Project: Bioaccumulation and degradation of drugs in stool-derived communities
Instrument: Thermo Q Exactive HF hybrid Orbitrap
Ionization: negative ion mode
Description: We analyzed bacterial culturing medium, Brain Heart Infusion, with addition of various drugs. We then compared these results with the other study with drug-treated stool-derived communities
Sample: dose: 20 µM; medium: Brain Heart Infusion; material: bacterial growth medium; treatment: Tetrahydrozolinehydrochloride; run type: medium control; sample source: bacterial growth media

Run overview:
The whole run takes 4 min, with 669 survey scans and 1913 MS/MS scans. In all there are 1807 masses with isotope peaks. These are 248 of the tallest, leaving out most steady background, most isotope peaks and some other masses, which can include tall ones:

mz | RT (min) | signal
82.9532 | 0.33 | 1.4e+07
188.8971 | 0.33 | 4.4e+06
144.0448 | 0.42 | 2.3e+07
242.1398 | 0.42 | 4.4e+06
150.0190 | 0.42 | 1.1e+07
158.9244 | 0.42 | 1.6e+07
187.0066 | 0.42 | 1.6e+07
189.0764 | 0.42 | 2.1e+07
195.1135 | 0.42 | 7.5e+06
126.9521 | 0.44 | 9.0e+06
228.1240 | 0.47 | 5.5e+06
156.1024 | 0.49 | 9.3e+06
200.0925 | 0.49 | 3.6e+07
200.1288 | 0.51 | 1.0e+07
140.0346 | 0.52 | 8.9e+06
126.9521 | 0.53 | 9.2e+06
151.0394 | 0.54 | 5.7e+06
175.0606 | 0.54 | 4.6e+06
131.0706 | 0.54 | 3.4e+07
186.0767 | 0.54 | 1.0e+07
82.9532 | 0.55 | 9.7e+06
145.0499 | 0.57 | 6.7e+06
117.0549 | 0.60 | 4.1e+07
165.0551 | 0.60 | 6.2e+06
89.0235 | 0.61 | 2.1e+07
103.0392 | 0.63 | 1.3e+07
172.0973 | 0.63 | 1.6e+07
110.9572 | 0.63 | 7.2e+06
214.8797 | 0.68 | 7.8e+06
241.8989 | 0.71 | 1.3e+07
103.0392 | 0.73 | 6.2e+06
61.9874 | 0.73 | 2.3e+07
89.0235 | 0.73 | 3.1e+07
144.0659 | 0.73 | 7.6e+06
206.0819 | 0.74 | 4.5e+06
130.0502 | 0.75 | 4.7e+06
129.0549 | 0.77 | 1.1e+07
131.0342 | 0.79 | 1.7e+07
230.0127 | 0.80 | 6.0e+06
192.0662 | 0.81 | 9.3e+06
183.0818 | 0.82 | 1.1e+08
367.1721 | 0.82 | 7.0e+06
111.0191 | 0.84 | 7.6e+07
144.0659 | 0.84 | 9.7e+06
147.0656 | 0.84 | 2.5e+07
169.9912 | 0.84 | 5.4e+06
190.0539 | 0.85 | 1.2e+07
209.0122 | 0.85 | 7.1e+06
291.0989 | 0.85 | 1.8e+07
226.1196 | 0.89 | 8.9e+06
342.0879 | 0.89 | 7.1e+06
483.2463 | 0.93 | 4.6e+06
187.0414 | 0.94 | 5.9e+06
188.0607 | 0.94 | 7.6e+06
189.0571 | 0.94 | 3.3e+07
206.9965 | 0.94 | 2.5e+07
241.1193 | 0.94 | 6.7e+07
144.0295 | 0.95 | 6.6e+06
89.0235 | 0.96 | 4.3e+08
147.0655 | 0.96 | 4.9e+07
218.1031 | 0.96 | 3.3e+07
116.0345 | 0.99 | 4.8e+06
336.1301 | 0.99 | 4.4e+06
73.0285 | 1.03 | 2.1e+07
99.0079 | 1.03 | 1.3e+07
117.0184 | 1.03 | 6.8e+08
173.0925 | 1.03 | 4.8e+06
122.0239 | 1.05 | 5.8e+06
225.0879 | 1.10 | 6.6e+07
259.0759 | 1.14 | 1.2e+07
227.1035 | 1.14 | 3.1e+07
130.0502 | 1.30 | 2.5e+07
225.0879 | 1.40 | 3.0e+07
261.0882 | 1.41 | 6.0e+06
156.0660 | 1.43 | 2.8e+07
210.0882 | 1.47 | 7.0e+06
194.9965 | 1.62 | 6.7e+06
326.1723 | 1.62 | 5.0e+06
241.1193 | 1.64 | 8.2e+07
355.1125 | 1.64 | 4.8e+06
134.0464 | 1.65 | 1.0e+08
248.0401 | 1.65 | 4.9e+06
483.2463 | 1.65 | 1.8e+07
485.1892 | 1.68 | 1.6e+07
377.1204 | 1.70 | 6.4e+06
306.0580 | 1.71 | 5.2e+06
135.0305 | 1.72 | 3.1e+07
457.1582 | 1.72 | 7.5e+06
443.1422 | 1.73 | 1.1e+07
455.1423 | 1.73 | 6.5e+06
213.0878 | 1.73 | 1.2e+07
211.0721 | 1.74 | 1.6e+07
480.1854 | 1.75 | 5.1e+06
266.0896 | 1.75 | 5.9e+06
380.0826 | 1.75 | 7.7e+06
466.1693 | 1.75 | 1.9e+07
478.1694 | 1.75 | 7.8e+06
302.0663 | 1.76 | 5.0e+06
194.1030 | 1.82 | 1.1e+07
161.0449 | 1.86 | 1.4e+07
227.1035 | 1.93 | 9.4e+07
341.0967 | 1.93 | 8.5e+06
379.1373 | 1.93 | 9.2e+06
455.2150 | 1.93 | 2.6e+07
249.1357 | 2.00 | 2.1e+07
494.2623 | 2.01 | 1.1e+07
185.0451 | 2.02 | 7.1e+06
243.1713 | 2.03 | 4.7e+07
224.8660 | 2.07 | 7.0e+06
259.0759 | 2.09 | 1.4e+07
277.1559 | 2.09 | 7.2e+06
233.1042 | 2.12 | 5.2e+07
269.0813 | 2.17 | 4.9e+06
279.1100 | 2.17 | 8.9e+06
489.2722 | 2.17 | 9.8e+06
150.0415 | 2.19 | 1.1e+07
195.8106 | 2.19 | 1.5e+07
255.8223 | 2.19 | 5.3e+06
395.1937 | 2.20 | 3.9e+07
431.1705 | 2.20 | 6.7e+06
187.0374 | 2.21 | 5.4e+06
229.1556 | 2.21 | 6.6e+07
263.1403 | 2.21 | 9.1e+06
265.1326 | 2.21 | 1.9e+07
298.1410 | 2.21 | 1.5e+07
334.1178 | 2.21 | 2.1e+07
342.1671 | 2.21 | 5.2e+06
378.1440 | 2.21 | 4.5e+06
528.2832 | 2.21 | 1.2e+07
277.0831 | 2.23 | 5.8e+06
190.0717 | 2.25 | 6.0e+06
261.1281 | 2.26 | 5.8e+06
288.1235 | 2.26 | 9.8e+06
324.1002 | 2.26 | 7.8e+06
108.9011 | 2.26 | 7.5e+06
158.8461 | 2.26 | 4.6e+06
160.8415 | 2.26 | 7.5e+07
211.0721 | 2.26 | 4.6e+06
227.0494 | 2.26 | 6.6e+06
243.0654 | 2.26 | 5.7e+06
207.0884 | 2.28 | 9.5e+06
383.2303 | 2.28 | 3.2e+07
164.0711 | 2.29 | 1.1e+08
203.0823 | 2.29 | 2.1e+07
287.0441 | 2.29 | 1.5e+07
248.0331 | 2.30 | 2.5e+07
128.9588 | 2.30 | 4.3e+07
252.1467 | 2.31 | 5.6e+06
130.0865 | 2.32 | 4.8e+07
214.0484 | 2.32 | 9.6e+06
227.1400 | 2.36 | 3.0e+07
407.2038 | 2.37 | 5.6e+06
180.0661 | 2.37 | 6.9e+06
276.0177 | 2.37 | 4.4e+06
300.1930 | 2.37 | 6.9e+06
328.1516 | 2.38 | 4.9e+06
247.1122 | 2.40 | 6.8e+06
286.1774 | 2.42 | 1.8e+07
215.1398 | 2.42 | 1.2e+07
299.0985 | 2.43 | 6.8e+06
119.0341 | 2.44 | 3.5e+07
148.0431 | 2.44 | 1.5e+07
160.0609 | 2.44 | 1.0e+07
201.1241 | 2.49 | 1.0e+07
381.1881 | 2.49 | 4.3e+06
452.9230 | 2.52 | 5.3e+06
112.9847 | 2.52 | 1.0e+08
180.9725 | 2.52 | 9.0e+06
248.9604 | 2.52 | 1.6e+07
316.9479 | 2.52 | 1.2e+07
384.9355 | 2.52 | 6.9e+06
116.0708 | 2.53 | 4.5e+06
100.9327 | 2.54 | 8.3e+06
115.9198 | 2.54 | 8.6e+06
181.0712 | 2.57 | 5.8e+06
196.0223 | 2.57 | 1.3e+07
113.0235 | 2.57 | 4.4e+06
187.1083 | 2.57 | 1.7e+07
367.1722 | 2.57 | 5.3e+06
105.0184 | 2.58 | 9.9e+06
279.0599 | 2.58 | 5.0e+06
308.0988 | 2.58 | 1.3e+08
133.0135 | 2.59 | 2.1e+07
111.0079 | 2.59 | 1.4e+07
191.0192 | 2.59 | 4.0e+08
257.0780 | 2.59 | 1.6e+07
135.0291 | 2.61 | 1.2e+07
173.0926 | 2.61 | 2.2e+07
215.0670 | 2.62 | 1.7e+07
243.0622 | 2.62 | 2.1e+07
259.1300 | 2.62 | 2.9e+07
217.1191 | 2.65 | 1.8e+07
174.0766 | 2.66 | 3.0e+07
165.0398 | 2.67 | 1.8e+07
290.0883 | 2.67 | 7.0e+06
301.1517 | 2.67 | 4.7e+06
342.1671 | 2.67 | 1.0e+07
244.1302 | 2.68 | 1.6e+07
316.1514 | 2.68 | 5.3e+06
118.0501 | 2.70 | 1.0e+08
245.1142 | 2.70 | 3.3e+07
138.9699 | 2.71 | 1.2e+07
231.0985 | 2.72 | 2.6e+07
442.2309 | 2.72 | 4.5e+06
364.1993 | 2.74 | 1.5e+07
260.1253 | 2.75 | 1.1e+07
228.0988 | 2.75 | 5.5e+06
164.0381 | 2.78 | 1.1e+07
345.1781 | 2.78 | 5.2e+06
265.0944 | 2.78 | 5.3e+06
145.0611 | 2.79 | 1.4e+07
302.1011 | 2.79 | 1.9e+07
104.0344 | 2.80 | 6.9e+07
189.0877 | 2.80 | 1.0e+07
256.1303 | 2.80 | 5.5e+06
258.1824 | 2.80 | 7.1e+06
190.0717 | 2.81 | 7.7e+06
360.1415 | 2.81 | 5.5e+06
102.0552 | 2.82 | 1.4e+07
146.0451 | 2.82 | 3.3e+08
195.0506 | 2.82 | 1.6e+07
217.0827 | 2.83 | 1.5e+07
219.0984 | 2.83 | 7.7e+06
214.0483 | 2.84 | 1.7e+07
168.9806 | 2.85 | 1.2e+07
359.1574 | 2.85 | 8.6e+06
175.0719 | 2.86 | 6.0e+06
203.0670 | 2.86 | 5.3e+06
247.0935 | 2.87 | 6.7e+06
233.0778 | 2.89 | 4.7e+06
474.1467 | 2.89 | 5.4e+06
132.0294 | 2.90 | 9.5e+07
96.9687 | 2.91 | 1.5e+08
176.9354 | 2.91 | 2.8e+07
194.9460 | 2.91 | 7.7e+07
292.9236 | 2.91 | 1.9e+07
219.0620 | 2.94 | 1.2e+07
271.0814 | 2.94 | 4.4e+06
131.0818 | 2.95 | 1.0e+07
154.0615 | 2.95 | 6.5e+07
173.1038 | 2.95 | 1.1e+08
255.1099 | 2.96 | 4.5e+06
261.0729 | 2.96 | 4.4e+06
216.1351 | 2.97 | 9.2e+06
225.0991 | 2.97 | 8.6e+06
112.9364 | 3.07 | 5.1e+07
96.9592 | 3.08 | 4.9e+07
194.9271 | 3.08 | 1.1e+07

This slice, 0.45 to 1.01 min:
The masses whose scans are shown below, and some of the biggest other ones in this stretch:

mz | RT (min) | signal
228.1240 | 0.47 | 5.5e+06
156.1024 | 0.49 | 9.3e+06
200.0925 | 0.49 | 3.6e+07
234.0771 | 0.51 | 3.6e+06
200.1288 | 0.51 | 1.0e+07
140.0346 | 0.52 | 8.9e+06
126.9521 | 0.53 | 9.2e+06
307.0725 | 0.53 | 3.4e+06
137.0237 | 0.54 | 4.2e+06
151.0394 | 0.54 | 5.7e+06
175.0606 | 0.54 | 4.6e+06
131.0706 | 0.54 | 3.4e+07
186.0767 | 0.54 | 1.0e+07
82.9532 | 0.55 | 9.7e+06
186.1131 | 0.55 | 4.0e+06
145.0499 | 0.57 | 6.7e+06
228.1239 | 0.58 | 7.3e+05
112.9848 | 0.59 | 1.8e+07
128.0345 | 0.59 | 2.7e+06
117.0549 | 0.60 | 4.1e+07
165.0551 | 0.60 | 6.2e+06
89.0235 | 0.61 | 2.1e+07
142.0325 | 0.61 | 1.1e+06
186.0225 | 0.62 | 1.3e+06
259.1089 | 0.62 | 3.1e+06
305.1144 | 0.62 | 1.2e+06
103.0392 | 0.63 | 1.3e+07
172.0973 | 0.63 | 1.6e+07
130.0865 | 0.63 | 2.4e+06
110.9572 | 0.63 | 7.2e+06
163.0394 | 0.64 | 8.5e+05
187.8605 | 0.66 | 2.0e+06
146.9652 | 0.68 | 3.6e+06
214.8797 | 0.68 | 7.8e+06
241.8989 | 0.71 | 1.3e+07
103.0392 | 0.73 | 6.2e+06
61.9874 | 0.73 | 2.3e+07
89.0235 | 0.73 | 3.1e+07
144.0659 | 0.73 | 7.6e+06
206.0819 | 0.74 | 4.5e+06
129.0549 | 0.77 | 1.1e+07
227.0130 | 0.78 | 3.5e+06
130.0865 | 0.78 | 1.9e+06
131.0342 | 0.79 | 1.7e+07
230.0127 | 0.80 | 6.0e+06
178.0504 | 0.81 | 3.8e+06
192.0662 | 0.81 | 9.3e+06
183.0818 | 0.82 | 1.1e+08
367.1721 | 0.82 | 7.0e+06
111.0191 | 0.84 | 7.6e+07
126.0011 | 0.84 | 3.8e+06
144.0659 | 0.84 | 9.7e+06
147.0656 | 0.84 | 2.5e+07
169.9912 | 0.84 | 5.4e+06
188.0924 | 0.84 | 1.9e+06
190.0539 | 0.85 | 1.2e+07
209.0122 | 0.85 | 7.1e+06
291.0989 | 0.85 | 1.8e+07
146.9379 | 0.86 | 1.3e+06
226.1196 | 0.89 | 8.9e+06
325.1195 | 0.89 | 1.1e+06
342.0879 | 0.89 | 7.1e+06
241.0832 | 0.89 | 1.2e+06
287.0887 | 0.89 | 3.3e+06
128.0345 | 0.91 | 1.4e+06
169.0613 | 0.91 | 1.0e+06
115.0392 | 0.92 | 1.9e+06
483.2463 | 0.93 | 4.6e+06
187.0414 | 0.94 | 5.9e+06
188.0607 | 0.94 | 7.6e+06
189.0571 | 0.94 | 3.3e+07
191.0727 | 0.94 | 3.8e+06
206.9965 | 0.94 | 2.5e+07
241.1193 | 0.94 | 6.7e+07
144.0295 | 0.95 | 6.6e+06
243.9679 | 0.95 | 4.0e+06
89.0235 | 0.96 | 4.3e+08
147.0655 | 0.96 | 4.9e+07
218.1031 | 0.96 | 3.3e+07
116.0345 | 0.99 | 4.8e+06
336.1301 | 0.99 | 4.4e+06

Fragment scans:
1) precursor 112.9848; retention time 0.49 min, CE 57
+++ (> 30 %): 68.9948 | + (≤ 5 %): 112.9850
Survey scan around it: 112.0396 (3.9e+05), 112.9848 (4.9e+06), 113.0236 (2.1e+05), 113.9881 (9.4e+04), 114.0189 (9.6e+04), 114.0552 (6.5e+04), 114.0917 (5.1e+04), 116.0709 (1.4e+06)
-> [M-H]- of C2HF3O2; best candidate, uncertain: Trifluoroacetic acid, O=C(O)C(F)(F)F. Confidence 0.60.
Fragment ions:
  68.9948 CF3- (CO2 lost)
  112.9850 C2F3O2- (precursor)
Structure candidates for C2HF3O2 [M-H]-, most likely first:
  Trifluoroacetic acid, O=C(O)C(F)(F)F: 0.60
  other: 0.40

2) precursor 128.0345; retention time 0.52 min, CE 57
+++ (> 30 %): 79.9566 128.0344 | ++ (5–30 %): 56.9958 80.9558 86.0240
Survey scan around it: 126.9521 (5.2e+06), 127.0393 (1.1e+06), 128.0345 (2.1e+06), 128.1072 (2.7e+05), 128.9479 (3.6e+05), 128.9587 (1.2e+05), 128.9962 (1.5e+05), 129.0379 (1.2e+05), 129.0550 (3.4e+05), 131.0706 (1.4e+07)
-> Ion formula probably C5H6NO3-. This scan alone may not settle the call.

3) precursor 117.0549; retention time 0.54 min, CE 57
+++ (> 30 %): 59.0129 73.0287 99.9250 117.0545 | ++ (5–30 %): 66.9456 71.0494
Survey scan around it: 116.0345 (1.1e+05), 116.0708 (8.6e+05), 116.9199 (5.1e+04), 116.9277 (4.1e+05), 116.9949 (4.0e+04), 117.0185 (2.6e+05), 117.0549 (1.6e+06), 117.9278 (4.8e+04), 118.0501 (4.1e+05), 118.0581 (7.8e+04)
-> Ion formula C5H9O3-; adduct and structure open. Confidence 0.99.
Fragment ions:
  59.0129 C2H3O2- (C3H6O lost)
  71.0494 C4H7O- (CH2O2 lost)
  73.0287 C3H5O2- (C2H4O lost)
  117.0545 C5H9O3- (precursor)

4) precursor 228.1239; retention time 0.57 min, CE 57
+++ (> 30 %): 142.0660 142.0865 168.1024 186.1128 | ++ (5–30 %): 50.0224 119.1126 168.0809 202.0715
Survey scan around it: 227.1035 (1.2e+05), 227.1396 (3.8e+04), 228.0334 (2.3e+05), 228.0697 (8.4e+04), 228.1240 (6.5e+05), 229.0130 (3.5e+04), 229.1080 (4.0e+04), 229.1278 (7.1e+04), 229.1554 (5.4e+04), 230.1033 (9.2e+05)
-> Ion formula probably C11H18NO4-. Confidence 0.58.
Fragment ions:
  142.0660 C10H8N-
  142.0865 C7H12NO2- (C4H6O2 lost)
  168.1024 C9H14NO2- (C2H4O2 lost)
  186.1128 C9H16NO3- (C2H2O lost)

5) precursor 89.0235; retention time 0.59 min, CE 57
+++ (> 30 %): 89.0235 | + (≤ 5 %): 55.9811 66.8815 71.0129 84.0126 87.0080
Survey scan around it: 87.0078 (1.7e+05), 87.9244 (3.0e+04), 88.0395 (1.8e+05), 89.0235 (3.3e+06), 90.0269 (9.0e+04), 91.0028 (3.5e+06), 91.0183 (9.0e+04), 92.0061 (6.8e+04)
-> [M-H]- of C3H6O3; a weak lead is Dihydroxyacetone, O=C(CO)CO or something close to it.

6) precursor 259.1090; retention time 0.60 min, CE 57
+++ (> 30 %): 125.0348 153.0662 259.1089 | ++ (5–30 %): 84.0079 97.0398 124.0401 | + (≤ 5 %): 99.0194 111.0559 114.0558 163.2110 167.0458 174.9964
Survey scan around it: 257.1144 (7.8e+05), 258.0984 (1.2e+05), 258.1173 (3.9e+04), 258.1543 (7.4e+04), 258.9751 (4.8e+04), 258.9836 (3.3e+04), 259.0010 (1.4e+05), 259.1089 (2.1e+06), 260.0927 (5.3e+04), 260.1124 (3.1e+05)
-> C14H16N2O3, seen as [M-H]-. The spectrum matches cyclo(tyrosyl-prolyl), O=C1C(Cc2ccc(O)cc2)N=C(O)C2CCCN12 (MSI level 2). (Organic acids and derivatives / Carboxylic acids and derivatives).
Fragment ions:
  84.0079 C3H2NO2-
  97.0398 C4H5N2O-
  124.0401 C6H6NO2-
  125.0348 C5H5N2O2-
  153.0662 C7H9N2O2-
  259.1089 C14H15N2O3- (precursor)

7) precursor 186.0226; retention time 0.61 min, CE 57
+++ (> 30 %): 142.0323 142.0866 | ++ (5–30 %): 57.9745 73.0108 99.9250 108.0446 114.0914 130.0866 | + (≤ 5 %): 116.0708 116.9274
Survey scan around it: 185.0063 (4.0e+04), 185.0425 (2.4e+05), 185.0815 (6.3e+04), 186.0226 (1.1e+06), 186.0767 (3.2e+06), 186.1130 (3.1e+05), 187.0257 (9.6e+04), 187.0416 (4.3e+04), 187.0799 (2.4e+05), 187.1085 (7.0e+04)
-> Ion formula probably C7H8NO3S-. Much of the strong signal is not assigned to this ion. The spectrum may be mixed.

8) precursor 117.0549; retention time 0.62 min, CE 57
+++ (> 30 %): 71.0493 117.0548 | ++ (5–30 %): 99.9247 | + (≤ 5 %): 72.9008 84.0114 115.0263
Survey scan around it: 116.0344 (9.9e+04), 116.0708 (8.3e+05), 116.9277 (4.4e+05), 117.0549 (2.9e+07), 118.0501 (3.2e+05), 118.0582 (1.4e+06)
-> Ion formula C5H9O3-; adduct and structure open. This scan alone may not settle the call. Confidence 0.98.
Fragment ions:
  71.0493 C4H7O- (CH2O2 lost)
  117.0548 C5H9O3- (precursor)

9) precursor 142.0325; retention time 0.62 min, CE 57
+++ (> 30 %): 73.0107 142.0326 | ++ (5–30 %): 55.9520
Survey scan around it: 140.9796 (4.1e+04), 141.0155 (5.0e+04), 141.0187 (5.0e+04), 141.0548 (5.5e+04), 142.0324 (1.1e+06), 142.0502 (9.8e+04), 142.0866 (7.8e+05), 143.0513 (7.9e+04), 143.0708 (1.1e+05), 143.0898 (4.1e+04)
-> Ion formula probably C6H8NOS-. This scan alone may not settle the call. Confidence 0.87.
Fragment ions:
  73.0107 C3H5S- (C3H3NO lost)
  142.0326 C6H8NOS- (precursor)

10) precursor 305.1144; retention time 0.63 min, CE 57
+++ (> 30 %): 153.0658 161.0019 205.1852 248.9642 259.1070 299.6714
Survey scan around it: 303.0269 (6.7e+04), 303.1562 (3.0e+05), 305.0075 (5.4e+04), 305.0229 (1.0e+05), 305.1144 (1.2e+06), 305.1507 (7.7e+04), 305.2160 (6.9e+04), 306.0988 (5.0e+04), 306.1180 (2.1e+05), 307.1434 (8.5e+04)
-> Elutes with scan 6, and together they fit one molecule, C14H16N2O3, as [M-H]- there and [M+HCOO]- here. So this ion is probably C15H17N2O5-.

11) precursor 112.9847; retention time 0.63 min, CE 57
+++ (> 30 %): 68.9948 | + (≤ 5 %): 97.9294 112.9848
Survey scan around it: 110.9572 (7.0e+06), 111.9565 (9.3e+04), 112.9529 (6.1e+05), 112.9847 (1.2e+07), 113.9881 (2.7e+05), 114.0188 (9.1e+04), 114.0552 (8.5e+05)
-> Likely Trifluoroacetic acid, O=C(O)C(F)(F)F (C2HF3O2, [M-H]-). Confidence 0.82.
Fragment ions:
  68.9948 CF3- (CO2 lost)
  112.9848 C2F3O2- (precursor)
Structure candidates for C2HF3O2 [M-H]-, most likely first:
  Trifluoroacetic acid, O=C(O)C(F)(F)F: 0.82
  other: 0.18

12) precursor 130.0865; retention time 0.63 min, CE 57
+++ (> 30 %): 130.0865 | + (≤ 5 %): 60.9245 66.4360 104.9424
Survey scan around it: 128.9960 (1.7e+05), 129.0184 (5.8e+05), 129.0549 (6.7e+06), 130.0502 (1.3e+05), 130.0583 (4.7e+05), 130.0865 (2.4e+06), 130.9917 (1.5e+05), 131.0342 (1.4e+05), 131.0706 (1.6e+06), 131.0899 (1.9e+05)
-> Ion formula probably C6H12NO2-. This scan alone may not settle the call.

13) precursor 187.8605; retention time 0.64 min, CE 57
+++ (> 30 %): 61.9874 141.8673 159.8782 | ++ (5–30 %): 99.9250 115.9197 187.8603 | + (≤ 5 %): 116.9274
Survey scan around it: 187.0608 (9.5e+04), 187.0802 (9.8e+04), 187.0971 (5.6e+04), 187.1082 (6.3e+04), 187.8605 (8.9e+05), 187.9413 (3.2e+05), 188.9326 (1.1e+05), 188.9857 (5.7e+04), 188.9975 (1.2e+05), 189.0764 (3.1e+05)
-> Likely inorganic or metal-containing ion. Confidence 0.80.

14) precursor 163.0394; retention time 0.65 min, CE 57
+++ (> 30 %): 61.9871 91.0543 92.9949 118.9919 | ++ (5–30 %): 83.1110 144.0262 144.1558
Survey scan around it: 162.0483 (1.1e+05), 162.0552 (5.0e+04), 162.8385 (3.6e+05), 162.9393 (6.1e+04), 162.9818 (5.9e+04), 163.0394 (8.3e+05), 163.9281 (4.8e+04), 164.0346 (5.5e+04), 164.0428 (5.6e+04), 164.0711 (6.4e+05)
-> Ion formula C9H7O3-; adduct and structure open.

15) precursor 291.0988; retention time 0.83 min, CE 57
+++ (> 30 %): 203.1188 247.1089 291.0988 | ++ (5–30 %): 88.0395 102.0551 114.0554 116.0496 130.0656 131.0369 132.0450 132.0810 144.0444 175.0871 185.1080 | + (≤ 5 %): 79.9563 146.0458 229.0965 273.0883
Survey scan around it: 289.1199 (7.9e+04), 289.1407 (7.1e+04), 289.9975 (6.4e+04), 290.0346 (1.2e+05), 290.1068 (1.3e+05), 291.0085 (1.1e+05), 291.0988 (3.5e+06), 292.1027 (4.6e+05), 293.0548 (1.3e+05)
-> Ion formula probably C14H15N2O5-. Confidence 0.56.
Fragment ions:
  88.0395 C3H6NO2-
  102.0551 C4H8NO2-
  114.0554 C5H8NO2-
  116.0496 C8H6N-
  130.0656 C9H8N-
  132.0450 C8H6NO-
  132.0810 C9H10N-
  144.0444 C9H6NO-
  146.0458 C5H8NO4-
  175.0871 C10H11N2O-
  185.1080 C12H13N2-
  203.1188 C12H15N2O- (C2O4 lost)
  229.0965 C13H13N2O2- (CH2O3 lost)
  247.1089 C13H15N2O3- (CO2 lost)
  273.0883 C14H13N2O4- (H2O lost)
  291.0988 C14H15N2O5- (precursor)

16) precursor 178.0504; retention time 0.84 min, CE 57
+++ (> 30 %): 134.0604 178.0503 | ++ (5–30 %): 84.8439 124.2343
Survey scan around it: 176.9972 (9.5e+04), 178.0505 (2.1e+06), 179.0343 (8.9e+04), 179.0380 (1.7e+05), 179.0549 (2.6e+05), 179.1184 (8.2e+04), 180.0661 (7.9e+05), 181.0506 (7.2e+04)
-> Ion C9H8NO3-, likely [M-H]- of C9H9NO3; structure open. This scan alone may not settle the call. Confidence 0.91.
Fragment ions:
  134.0604 C8H8NO- (CO2 lost)
  178.0503 C9H8NO3- (precursor)
Structure candidates for C9H9NO3 [M-H]-, most likely first:
  4-Acetamidobenzoic acid, CC(=O)Nc1ccc(C(=O)O)cc1: 0.32
  Hippuric acid, O=C(O)CNC(=O)c1ccccc1: 0.05
  other: 0.63

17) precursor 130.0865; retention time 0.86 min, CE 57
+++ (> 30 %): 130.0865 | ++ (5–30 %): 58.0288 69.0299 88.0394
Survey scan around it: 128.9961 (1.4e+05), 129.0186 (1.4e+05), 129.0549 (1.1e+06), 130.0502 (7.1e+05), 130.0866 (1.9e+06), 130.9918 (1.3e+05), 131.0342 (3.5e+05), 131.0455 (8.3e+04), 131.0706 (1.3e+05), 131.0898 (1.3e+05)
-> Ion C6H12NO2-, likely [M-H]- of C6H13NO2; structure open. Confidence 0.73.
Fragment ions:
  58.0288 C2H4NO- (C4H8O lost)
  88.0394 C3H6NO2- (C3H6 lost)
  130.0865 C6H12NO2- (precursor)
Structure candidates for C6H13NO2 [M-H]-, most likely first:
  N-(4-hydroxybutyl)acetamide, CC(=O)NCCCCO: 0.07
  N-[(2S)-1-hydroxybutan-2-yl]acetamide, CCC(CO)NC(C)=O: 0.06
  other: 0.87

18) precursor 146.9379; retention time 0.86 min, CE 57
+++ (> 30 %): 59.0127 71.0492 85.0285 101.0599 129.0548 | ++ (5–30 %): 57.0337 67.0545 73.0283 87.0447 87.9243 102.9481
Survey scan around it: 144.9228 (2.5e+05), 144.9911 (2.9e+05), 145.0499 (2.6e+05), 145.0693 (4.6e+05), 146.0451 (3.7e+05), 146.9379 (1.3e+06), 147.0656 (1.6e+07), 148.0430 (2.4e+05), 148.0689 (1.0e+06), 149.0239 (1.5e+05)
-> Likely inorganic or metal-containing ion. This scan alone may not settle the call. Confidence 0.77. The spectrum may be mixed.

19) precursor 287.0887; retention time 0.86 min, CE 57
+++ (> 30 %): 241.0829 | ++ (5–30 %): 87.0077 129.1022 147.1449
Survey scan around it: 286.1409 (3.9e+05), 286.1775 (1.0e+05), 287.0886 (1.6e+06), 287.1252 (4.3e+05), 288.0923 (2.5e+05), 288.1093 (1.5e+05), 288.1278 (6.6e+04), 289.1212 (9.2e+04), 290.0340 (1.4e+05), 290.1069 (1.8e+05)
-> Ion formula probably C9H20O8P-. Confidence 0.54.
Fragment ions:
  87.0077 C3H3O3-
  241.0829 C8H18O6P- (CH2O2 lost)

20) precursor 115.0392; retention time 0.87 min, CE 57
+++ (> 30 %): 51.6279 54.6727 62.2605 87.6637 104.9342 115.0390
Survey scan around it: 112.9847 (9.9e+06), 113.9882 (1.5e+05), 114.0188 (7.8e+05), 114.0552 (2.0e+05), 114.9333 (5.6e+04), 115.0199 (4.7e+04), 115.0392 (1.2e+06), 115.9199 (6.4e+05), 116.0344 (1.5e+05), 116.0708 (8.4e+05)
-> Ion formula probably C5H7O3-. Another ion of the same compound would help confirm this. Much of the strong signal is not assigned to this ion.

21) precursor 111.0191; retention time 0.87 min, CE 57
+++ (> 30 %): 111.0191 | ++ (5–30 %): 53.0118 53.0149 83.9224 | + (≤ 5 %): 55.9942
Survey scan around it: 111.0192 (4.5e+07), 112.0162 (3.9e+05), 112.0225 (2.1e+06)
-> Ion formula probably C4H3N2O2-. This scan alone may not settle the call.

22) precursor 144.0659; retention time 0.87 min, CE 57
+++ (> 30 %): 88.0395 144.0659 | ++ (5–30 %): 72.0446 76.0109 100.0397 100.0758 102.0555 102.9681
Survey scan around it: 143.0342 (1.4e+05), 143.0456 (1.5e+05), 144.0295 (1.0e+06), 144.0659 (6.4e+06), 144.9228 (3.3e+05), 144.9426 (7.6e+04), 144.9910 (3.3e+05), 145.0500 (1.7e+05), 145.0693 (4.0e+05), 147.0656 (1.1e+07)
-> Ion formula probably C6H10NO3-. Confidence 0.73.
Fragment ions:
  72.0446 C3H6NO- (C3H4O2 lost)
  88.0395 C3H6NO2- (C3H4O lost)
  100.0397 C4H6NO2- (C2H4O lost)
  100.0758 C5H10NO- (CO2 lost)
  102.0555 C4H8NO2- (C2H2O lost)
  144.0659 C6H10NO3- (precursor)

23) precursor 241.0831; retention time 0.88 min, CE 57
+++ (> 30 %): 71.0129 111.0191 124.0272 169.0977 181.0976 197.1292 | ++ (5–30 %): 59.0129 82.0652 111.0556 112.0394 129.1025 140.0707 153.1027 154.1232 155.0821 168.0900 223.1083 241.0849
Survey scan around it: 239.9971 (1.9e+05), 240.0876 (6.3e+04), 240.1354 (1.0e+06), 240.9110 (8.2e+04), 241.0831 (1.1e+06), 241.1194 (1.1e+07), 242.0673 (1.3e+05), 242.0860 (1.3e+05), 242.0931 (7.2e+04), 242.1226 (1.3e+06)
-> Comes out with scan 19, whose fragments include this mass, so it may be a piece formed before the scan. From this scan alone: Ion formula probably C8H18O6P-. Another ion of the same compound would help confirm this. Confidence 0.60. The spectrum may be mixed.
Fragment ions:
  59.0129 C2H3O2-
  71.0129 C3H3O2-
  111.0191 C2H8O3P-
  155.0821 C5H16O3P- (C3H2O3 lost)
  169.0977 C6H18O3P- (C2O3 lost)
  241.0849 C8H18O6P- (precursor)

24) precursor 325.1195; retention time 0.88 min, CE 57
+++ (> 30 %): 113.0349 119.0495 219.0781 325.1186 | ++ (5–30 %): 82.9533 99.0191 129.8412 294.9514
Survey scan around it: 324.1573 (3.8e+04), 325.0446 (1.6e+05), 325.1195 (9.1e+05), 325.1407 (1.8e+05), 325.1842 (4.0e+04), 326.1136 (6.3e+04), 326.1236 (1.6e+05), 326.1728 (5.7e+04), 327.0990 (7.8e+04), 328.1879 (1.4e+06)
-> Likely O=C1NC(Cc2ccc(O)cc2)C(=O)NC1Cc1ccc(O)cc1 or a close isomer (C18H18N2O4, [M-H]-). Confidence 0.81. Class: Carboxylic acids and derivatives.
Fragment ions:
  99.0191 C3H3N2O2-
  113.0349 C4H5N2O2-
  119.0495 C8H7O-
  325.1186 C18H17N2O4- (precursor)

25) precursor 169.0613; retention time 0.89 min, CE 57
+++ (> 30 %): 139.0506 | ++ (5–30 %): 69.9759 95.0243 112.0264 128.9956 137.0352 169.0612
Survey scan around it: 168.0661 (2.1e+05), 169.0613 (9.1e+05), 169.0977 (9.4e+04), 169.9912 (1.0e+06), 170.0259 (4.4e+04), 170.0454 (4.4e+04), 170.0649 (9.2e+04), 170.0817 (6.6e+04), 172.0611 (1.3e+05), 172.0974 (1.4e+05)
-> Ion formula probably C7H9N2O3-. Confidence 0.86.
Fragment ions:
  95.0243 C4H3N2O- (C3H6O2 lost)
  137.0352 C6H5N2O2- (CH4O lost)
  139.0506 C6H7N2O2- (CH2O lost)
  169.0612 C7H9N2O3- (precursor)

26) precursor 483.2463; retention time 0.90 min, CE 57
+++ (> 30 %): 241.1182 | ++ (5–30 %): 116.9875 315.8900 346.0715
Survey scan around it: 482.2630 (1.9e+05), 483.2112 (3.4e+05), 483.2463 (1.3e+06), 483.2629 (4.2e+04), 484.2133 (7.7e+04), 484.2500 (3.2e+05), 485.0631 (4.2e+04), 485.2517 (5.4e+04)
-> Ion formula probably C22H35N4O8-. Another ion of the same compound would help confirm this. Confidence 0.80.
Fragment ions:
  241.1182 C11H17N2O4-

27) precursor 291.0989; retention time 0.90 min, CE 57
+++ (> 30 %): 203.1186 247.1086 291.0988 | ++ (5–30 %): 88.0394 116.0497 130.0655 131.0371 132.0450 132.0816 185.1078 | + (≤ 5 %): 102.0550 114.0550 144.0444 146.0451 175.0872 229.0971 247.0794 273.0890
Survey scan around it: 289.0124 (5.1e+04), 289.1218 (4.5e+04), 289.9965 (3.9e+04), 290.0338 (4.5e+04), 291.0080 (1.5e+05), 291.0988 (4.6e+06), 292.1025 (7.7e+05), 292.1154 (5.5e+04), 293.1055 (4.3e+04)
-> Ion formula probably C14H15N2O5-. Confidence 0.56.
Fragment ions:
  88.0394 C3H6NO2-
  102.0550 C4H8NO2-
  114.0550 C5H8NO2-
  116.0497 C8H6N-
  130.0655 C9H8N-
  132.0450 C8H6NO-
  132.0816 C9H10N-
  144.0444 C9H6NO-
  146.0451 C5H8NO4-
  175.0872 C10H11N2O-
  185.1078 C12H13N2-
  203.1186 C12H15N2O- (C2O4 lost)
  229.0971 C13H13N2O2- (CH2O3 lost)
  247.1086 C13H15N2O3- (CO2 lost)
  273.0890 C14H13N2O4- (H2O lost)
  291.0988 C14H15N2O5- (precursor)

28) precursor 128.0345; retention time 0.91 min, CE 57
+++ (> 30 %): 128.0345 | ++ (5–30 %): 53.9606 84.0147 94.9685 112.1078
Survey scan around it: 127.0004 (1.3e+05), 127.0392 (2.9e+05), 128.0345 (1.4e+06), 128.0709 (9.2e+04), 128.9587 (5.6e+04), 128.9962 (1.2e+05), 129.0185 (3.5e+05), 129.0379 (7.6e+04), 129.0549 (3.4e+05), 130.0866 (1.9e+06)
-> Ion formula probably C5H6NO3-.

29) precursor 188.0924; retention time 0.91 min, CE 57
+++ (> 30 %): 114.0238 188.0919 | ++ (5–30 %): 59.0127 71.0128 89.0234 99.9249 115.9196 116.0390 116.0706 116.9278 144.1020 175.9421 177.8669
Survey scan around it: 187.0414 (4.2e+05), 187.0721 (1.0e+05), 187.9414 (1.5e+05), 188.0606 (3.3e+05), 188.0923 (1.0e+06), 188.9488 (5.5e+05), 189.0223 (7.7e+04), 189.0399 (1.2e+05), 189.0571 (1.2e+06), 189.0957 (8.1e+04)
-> Ion C8H14NO4-, likely [M-H]- of C8H15NO4; structure open.

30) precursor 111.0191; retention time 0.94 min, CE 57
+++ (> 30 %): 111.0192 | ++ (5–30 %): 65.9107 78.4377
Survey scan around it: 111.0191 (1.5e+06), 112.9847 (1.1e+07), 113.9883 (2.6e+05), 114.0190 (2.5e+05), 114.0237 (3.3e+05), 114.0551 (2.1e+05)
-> Ion formula probably C4H3N2O2-. This scan alone may not settle the call.

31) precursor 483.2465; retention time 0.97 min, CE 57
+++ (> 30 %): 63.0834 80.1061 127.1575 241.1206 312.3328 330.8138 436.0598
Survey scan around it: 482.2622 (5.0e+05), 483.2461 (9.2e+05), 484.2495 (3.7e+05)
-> Ion formula C22H35N4O8-; adduct and structure open. Another ion of the same compound would help confirm this. Much of the strong signal is not assigned to this ion.

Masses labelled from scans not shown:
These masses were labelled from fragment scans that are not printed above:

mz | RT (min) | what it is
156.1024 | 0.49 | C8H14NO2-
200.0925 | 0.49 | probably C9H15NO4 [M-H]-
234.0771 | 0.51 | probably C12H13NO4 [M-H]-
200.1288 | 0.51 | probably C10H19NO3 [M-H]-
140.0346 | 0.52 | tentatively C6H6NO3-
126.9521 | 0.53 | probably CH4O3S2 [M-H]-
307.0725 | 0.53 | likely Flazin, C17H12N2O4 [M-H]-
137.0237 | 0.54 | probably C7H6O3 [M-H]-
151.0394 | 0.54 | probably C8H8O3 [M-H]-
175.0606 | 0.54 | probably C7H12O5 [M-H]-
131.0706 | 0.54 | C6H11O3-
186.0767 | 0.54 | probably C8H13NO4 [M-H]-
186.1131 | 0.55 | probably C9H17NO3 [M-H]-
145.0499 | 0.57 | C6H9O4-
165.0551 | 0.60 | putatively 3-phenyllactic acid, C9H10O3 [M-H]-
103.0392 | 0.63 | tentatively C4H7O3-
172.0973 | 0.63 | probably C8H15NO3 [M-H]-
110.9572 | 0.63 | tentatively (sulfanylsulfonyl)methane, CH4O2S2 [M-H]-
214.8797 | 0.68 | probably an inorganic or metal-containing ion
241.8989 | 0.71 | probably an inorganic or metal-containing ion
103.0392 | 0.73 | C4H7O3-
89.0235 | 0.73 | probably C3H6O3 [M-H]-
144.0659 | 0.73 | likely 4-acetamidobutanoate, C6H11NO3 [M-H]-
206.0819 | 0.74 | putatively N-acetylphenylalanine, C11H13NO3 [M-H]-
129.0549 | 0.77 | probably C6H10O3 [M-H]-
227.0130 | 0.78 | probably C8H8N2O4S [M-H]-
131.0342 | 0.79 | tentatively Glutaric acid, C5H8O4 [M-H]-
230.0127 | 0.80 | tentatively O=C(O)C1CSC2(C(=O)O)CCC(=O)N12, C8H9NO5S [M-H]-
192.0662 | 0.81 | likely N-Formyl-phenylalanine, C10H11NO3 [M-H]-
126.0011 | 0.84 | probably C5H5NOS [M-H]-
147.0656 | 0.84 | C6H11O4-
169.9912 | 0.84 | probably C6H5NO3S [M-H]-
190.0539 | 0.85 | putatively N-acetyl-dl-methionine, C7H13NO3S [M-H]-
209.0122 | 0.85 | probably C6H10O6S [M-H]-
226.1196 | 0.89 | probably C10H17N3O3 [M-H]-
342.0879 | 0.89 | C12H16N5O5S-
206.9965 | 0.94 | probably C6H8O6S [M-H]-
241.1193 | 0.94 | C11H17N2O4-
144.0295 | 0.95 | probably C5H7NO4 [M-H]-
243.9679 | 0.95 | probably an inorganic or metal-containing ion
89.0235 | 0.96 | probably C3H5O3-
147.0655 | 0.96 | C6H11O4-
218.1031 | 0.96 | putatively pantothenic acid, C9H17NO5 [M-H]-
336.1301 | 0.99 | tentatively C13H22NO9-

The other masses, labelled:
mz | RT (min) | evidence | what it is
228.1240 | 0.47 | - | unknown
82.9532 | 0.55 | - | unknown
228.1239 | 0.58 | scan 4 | tentatively C11H18NO4-
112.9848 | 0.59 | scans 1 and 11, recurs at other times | likely Trifluoroacetic acid, C2HF3O2 [M-H]-, usually a lab contaminant (perhaps background, or a peak's tail)
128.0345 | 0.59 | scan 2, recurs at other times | tentatively C5H6NO3- (perhaps background, or a peak's tail)
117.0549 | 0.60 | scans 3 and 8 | C5H9O3-
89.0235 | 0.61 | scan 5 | tentatively Dihydroxyacetone or an isomer, C3H6O3 [M-H]-
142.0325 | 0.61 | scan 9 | tentatively C6H8NOS-
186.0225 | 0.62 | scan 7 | tentatively C7H8NO3S- (the spectrum may be mixed)
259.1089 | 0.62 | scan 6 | putatively cyclo(tyrosyl-prolyl), C14H16N2O3 [M-H]-
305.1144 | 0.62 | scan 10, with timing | probably [M+HCOO]- of the molecule that gives 259.1089 (putatively cyclo(tyrosyl-prolyl))
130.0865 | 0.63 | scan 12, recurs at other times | tentatively C6H12NO2- (perhaps background, or a peak's tail)
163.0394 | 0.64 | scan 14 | probably C9H7O3-
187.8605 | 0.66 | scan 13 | probably an inorganic or metal-containing ion
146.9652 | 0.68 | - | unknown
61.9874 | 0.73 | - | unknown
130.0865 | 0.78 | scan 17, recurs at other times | probably C6H13NO2 [M-H]- (perhaps background, or a peak's tail)
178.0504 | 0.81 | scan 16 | probably C9H9NO3 [M-H]-
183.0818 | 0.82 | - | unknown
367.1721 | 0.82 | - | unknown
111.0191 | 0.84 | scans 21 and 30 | tentatively C4H3N2O2-
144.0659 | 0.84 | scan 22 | tentatively C6H10NO3-
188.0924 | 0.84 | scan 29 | probably C8H15NO4 [M-H]-
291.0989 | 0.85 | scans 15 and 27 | tentatively C14H15N2O5-
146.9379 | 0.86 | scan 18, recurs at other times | probably an inorganic or metal-containing ion (perhaps background, or a peak's tail)
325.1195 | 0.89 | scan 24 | likely O=C1NC(Cc2ccc(O)cc2)C(=O)NC1Cc1ccc(O)cc1 or an isomer, C18H18N2O4 [M-H]-
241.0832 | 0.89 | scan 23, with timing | C8H18O6P-, probably an in-source fragment of the molecule that gives 287.0887 (tentatively C9H20O8P-)
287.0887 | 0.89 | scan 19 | tentatively C9H20O8P-
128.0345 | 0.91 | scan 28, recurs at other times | tentatively C5H6NO3- (perhaps background, or a peak's tail)
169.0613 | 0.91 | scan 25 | tentatively C7H9N2O3-
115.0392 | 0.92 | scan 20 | tentatively C5H7O3- (the spectrum may be mixed)
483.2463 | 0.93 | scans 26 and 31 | tentatively C22H35N4O8-
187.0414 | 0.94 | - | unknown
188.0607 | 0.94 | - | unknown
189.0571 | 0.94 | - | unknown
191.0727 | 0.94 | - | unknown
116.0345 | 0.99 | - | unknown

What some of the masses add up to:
- At 0.62 min, 2 masses probably come from one molecule, putatively cyclo(tyrosyl-prolyl) (C14H16N2O3): 259.1089 [M-H]- and 305.1144 [M+HCOO]-.